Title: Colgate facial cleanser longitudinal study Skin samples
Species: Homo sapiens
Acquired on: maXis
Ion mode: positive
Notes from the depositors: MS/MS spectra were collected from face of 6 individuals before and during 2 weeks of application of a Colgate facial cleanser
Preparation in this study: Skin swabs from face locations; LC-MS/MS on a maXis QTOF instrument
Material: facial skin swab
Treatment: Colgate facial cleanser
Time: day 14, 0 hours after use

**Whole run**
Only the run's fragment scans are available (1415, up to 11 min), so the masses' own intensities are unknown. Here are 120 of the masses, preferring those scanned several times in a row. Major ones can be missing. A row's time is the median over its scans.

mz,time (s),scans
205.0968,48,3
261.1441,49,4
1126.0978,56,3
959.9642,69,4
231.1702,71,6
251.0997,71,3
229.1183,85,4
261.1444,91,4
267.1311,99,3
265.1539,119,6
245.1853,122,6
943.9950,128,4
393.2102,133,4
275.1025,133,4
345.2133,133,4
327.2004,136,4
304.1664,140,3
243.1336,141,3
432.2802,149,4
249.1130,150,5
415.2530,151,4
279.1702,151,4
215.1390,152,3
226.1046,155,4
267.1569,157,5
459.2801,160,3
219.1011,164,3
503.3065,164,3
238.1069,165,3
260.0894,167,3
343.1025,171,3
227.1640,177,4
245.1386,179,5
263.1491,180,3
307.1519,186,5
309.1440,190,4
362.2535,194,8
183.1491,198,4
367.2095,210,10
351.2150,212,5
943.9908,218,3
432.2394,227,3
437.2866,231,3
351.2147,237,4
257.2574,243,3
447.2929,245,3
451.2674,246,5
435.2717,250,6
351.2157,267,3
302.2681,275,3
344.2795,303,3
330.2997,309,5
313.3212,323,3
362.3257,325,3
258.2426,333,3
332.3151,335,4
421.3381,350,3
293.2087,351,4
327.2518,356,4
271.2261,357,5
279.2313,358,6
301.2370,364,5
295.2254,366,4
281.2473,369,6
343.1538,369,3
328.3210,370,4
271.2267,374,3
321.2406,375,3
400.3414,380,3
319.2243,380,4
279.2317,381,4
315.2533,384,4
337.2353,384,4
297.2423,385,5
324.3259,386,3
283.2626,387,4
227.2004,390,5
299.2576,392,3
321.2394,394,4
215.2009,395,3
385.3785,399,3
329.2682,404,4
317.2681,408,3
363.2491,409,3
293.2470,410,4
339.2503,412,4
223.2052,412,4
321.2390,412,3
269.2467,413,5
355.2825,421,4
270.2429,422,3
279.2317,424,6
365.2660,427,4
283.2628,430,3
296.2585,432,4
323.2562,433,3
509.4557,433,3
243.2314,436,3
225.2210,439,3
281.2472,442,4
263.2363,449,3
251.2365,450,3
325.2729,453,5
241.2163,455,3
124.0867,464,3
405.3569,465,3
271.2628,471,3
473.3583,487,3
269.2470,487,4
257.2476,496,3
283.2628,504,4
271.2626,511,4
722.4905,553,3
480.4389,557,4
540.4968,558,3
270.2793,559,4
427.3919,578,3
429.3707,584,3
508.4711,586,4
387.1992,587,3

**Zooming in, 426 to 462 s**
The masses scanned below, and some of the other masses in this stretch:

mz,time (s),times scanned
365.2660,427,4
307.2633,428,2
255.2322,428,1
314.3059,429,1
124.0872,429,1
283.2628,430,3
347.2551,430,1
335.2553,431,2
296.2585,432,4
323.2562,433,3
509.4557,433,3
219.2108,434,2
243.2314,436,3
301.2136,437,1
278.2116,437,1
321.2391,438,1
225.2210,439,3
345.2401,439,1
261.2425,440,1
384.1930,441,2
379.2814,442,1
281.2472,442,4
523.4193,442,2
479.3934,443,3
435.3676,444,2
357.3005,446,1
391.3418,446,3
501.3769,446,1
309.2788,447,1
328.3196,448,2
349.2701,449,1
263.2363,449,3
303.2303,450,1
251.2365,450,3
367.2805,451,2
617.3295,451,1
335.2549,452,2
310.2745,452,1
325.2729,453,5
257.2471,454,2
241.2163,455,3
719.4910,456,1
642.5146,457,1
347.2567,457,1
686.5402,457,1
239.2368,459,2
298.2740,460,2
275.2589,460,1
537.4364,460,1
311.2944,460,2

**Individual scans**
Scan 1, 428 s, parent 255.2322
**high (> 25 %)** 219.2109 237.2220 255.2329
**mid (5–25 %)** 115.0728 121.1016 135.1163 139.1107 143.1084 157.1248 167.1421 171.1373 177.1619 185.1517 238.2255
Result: Ion formula C16H31O2+; adduct and structure open. Confidence 1.00.
Fragment ions:
121.1016: C9H13+
135.1163: C10H15+
139.1107: C9H15O+
167.1421: C11H19O+
171.1373: C10H19O2+
219.2109: C16H27+
237.2220: C16H29O+
255.2329: precursor

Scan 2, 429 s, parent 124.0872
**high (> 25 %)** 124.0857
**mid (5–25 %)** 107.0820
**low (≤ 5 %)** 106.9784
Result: Tentative composition C6H10N3+. A better scan would help confirm this.

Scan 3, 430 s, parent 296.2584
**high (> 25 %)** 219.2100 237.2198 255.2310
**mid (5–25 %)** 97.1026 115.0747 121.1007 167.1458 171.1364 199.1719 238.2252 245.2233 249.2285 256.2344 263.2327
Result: Tentative composition C18H34NO2+. A better scan would help confirm this. Confidence 0.82.
Fragment ions:
115.0747: C6H11O2+
121.1007: C9H13+
171.1364: C10H19O2+
219.2100: C16H27+
237.2198: C16H29O+
255.2310: C16H31O2+

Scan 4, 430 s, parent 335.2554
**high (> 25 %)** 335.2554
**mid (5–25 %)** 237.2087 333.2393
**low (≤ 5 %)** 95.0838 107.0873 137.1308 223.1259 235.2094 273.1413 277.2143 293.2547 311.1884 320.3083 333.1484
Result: Tentative composition C19H36NaO3+. Another ion of the same compound would help confirm this.

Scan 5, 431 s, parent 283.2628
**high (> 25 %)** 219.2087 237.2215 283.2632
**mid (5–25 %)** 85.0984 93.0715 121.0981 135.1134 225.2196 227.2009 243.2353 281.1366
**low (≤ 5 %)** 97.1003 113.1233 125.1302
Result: Likely the lipid FA 16:1 ethyl ester (C18H34O2, [M+H]+). Confidence 0.75.
Fragment ions:
97.1003: C7H13+
219.2087: C16H27+
225.2196: C15H29O+
227.2009: C14H27O2+
237.2215: C16H29O+
283.2632: precursor

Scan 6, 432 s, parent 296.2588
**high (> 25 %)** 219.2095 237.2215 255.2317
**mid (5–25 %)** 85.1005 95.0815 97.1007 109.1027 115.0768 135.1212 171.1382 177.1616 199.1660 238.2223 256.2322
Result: Tentative composition C18H34NO2+. A better scan would help confirm this. Confidence 0.82.
Fragment ions:
85.1005: C6H13+
97.1007: C7H13+
171.1382: C10H19O2+
219.2095: C16H27+
237.2215: C16H29O+
255.2317: C16H31O2+

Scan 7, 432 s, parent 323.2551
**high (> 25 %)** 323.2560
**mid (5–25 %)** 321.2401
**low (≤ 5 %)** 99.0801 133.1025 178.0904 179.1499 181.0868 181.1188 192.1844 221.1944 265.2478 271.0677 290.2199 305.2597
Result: Ion formula C20H35O3+; adduct and structure open. A better scan would help confirm this.

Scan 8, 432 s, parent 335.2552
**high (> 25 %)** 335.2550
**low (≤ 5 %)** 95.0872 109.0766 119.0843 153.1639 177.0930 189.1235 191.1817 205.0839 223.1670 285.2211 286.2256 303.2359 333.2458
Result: Tentative composition C21H35O3+. A better scan would help confirm this.

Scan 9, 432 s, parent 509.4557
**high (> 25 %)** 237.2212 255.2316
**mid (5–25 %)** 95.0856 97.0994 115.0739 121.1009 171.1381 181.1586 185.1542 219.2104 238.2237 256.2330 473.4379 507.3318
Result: Ion formula C32H61O4+; adduct and structure open. Confidence 1.00.
Fragment ions:
95.0856: C7H11+
115.0739: C6H11O2+
121.1009: C9H13+
171.1381: C10H19O2+
181.1586: C12H21O+
185.1542: C11H21O2+
219.2104: C16H27+
237.2212: C16H29O+
255.2316: C16H31O2+
473.4379: C32H57O2+

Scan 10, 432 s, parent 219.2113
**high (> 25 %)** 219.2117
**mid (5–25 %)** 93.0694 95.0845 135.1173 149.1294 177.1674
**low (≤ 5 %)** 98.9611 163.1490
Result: Tentative composition C16H27+.

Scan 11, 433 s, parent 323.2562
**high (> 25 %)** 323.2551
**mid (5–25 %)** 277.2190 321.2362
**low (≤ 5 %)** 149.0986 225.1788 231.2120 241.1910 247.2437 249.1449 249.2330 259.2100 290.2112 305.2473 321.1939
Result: Ion formula C20H35O3+; adduct and structure open. A better scan would help confirm this.

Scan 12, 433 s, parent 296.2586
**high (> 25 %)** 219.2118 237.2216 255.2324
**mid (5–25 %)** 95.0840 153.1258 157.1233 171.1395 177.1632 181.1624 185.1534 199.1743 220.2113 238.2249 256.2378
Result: Ion formula C18H34NO2+; adduct and structure open. Another ion of the same compound would help confirm this. Confidence 0.97.
Fragment ions:
153.1258: C10H17O+
157.1233: C9H17O2+
177.1632: C13H21+
185.1534: C11H21O2+
219.2118: C16H27+
237.2216: C16H29O+
255.2324: C16H31O2+

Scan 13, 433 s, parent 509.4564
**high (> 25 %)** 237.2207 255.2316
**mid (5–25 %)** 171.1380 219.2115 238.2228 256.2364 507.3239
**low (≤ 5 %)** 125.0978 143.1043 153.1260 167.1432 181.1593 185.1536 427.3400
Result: Ion formula C32H61O4+; adduct and structure open. Confidence 1.00.
Fragment ions:
171.1380: C10H19O2+
181.1593: C12H21O+
219.2115: C16H27+
237.2207: C16H29O+
255.2316: C16H31O2+

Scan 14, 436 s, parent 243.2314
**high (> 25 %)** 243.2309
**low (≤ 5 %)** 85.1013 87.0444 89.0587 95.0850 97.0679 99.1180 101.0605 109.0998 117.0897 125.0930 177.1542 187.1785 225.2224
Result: Ion formula C15H31O2+; adduct and structure open. Confidence 0.98.
Fragment ions:
85.1013: C6H13+
87.0444: C4H7O2+
95.0850: C7H11+
99.1180: C7H15+
101.0605: C5H9O2+
109.0998: C8H13+
117.0897: C6H13O2+
225.2224: C15H29O+
243.2309: precursor
Candidates for C15H30O2 [M+H]+, with the chance of each:
Methyl tetradecanoate, CCCCCCCCCCCCCC(=O)OC: 24%
other: 76%

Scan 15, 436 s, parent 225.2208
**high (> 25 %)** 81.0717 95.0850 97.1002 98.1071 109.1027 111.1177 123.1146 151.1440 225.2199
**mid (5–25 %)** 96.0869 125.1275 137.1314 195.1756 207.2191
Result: Ion formula C15H29O+; adduct and structure open. A better scan would help confirm this. Confidence 0.98.
Fragment ions:
95.0850: C7H11+
97.1002: C7H13+
111.1177: C8H15+
137.1314: C10H17+
195.1756: C13H23O+
225.2199: precursor

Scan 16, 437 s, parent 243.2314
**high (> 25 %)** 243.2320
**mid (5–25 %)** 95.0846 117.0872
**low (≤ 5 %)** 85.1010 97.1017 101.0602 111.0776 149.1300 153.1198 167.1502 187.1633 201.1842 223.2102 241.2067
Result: Ion formula C15H31O2+; adduct and structure open.

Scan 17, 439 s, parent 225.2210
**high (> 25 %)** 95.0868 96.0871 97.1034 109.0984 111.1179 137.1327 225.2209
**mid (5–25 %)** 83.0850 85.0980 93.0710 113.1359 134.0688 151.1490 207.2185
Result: Ion formula C15H29O+; adduct and structure open. A better scan would help confirm this.

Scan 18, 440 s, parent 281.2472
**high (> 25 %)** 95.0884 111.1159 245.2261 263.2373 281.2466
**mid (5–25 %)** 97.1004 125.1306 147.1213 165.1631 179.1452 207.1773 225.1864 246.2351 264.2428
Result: Ion formula C18H33O2+; adduct and structure open. Confidence 1.00. Likely class: Fatty Acyls. Possibly formed in the source.
Fragment ions:
97.1004: C7H13+
111.1159: C8H15+
165.1631: C12H21+
225.1864: C14H25O2+
245.2261: C18H29+
263.2373: C18H31O+
281.2466: precursor

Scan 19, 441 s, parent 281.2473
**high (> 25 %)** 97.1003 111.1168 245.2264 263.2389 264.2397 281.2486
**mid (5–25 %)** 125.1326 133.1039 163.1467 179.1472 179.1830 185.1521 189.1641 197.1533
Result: Likely formula C18H32O2 ([M+H]+, ion C18H33O2+).

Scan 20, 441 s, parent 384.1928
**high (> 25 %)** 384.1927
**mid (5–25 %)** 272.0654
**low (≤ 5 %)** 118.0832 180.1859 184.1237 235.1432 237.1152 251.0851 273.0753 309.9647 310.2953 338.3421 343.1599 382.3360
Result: Ion formula C24H27NNaO2+; adduct and structure open. Another ion of the same compound would help confirm this.

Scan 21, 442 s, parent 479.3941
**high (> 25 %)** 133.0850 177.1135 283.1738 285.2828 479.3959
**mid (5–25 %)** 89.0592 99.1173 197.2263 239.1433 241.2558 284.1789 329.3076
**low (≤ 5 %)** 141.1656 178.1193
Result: Likely formula C26H54O7 ([M+H]+, ion C26H55O7+). Confidence 0.96.
Fragment ions:
99.1173: C7H15+
197.2263: C14H29+
283.1738: C12H27O7+
479.3959: precursor
Candidates for C26H54O7 [M+H]+, with the chance of each:
3,6,9,12,15,18-Hexaoxadotriacontan-1-ol, CCCCCCCCCCCCCCOCCOCCOCCOCCOCCOCCO: 47%
other: 53%

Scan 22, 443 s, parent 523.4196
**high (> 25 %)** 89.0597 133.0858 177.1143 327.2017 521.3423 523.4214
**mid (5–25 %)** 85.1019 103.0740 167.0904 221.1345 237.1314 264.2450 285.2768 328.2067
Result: Tentative composition C28H59O8+.

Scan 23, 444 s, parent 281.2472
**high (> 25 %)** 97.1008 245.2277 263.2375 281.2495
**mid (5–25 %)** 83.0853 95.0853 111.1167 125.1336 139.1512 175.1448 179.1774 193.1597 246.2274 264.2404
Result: Ion formula C18H33O2+; adduct and structure open. Possibly formed in the source. Confidence 1.00.
Fragment ions:
83.0853: C6H11+
95.0853: C7H11+
97.1008: C7H13+
111.1167: C8H15+
125.1336: C9H17+
193.1597: C13H21O+
245.2277: C18H29+
263.2375: C18H31O+
281.2495: precursor

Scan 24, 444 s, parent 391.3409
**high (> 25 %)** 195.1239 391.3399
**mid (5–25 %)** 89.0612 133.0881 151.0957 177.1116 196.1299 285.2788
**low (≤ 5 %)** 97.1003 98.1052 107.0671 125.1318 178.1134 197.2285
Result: Likely formula C22H46O5 ([M+H]+, ion C22H47O5+). A better scan would help confirm this. Confidence 0.89.
Fragment ions:
97.1003: C7H13+
125.1318: C9H17+
151.0957: C6H15O4+
195.1239: C8H19O5+
285.2788: C18H37O2+
391.3399: precursor
Candidates for C22H46O5 [M+H]+, with the chance of each:
2-[2-[2-(2-tetradecoxyethoxy)ethoxy]ethoxy]ethanol, CCCCCCCCCCCCCCOCCOCCOCCOCCO: 47%
other: 53%

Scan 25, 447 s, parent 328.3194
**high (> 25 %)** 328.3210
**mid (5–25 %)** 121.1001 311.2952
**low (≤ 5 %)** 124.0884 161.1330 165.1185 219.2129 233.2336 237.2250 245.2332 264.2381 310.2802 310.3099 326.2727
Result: Ion formula C20H42NO2+; adduct and structure open. Confidence 0.94.
Fragment ions:
121.1001: C9H13+
161.1330: C12H17+
310.3099: C20H40NO+
311.2952: C20H39O2+
328.3210: precursor

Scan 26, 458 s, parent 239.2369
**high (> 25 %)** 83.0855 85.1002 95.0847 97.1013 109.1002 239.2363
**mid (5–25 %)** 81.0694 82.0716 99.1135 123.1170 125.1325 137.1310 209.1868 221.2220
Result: Ion formula C16H31O+; adduct and structure open. Confidence 1.00.
Fragment ions:
81.0694: C6H9+
83.0855: C6H11+
85.1002: C6H13+
95.0847: C7H11+
97.1013: C7H13+
109.1002: C8H13+
123.1170: C9H15+
125.1325: C9H17+
137.1310: C10H17+
239.2363: precursor

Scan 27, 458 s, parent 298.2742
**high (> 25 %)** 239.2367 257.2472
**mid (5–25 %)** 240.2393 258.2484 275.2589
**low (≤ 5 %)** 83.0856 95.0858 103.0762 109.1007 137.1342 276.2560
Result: Ion formula C18H36NO2+; adduct and structure open. Confidence 0.95.
Fragment ions:
239.2367: C16H31O+
257.2472: C16H33O2+

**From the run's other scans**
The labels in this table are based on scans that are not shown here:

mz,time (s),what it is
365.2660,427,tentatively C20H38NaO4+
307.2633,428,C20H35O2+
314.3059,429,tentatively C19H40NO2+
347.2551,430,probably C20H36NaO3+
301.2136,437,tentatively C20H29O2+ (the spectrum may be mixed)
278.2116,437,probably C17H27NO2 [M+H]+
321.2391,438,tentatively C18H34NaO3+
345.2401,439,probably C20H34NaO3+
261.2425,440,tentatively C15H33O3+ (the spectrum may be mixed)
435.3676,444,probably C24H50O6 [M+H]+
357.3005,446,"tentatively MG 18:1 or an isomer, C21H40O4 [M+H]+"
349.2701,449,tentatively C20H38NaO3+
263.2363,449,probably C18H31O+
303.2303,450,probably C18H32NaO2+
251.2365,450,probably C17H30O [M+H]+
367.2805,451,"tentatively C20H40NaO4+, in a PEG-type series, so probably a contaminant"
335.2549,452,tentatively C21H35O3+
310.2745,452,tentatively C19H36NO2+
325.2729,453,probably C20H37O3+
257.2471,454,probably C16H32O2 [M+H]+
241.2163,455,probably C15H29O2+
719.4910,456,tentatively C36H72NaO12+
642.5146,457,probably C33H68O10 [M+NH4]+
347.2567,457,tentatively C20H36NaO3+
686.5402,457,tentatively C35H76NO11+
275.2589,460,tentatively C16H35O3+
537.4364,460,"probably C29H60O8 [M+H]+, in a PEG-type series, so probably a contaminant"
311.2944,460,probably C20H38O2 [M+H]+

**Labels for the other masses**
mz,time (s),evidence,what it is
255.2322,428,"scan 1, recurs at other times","C16H31O2+ (perhaps background, or a peak's tail)"
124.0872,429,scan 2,tentatively C6H10N3+
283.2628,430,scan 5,"likely FA 16:1 ethyl ester, C18H34O2 [M+H]+"
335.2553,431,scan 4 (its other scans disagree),tentatively C19H36NaO3+
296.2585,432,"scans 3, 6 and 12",tentatively C18H34NO2+
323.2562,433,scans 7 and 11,"probably C20H35O3+, in a PEG-type series, so probably a contaminant"
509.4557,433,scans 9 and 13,C32H61O4+
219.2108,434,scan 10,tentatively C16H27+
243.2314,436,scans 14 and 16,C15H31O2+
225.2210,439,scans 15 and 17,probably C15H29O+
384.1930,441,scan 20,probably C24H27NNaO2+
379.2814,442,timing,probably [M+Na]+ of the molecule that gives 357.3005 (tentatively MG 18:1 or an isomer)
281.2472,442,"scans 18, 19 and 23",probably C18H32O2 [M+H]+
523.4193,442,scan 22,tentatively C28H59O8+
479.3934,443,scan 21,probably C26H54O7 [M+H]+
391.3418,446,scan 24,probably C22H46O5 [M+H]+
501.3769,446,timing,probably [M+Na]+ of the molecule that gives 479.3934 (C26H54O7)
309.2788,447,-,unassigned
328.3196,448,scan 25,C20H42NO2+
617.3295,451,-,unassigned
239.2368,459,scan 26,C16H31O+
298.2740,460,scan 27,C18H36NO2+

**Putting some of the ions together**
- At 443 s, 2 masses probably come from one molecule, C26H54O7: 479.3934 [M+H]+ and 501.3769 [M+Na]+.
- At 446 s, 2 masses probably come from one molecule, tentatively MG 18:1 or an isomer (C21H40O4): 357.3005 [M+H]+ and 379.2814 [M+Na]+.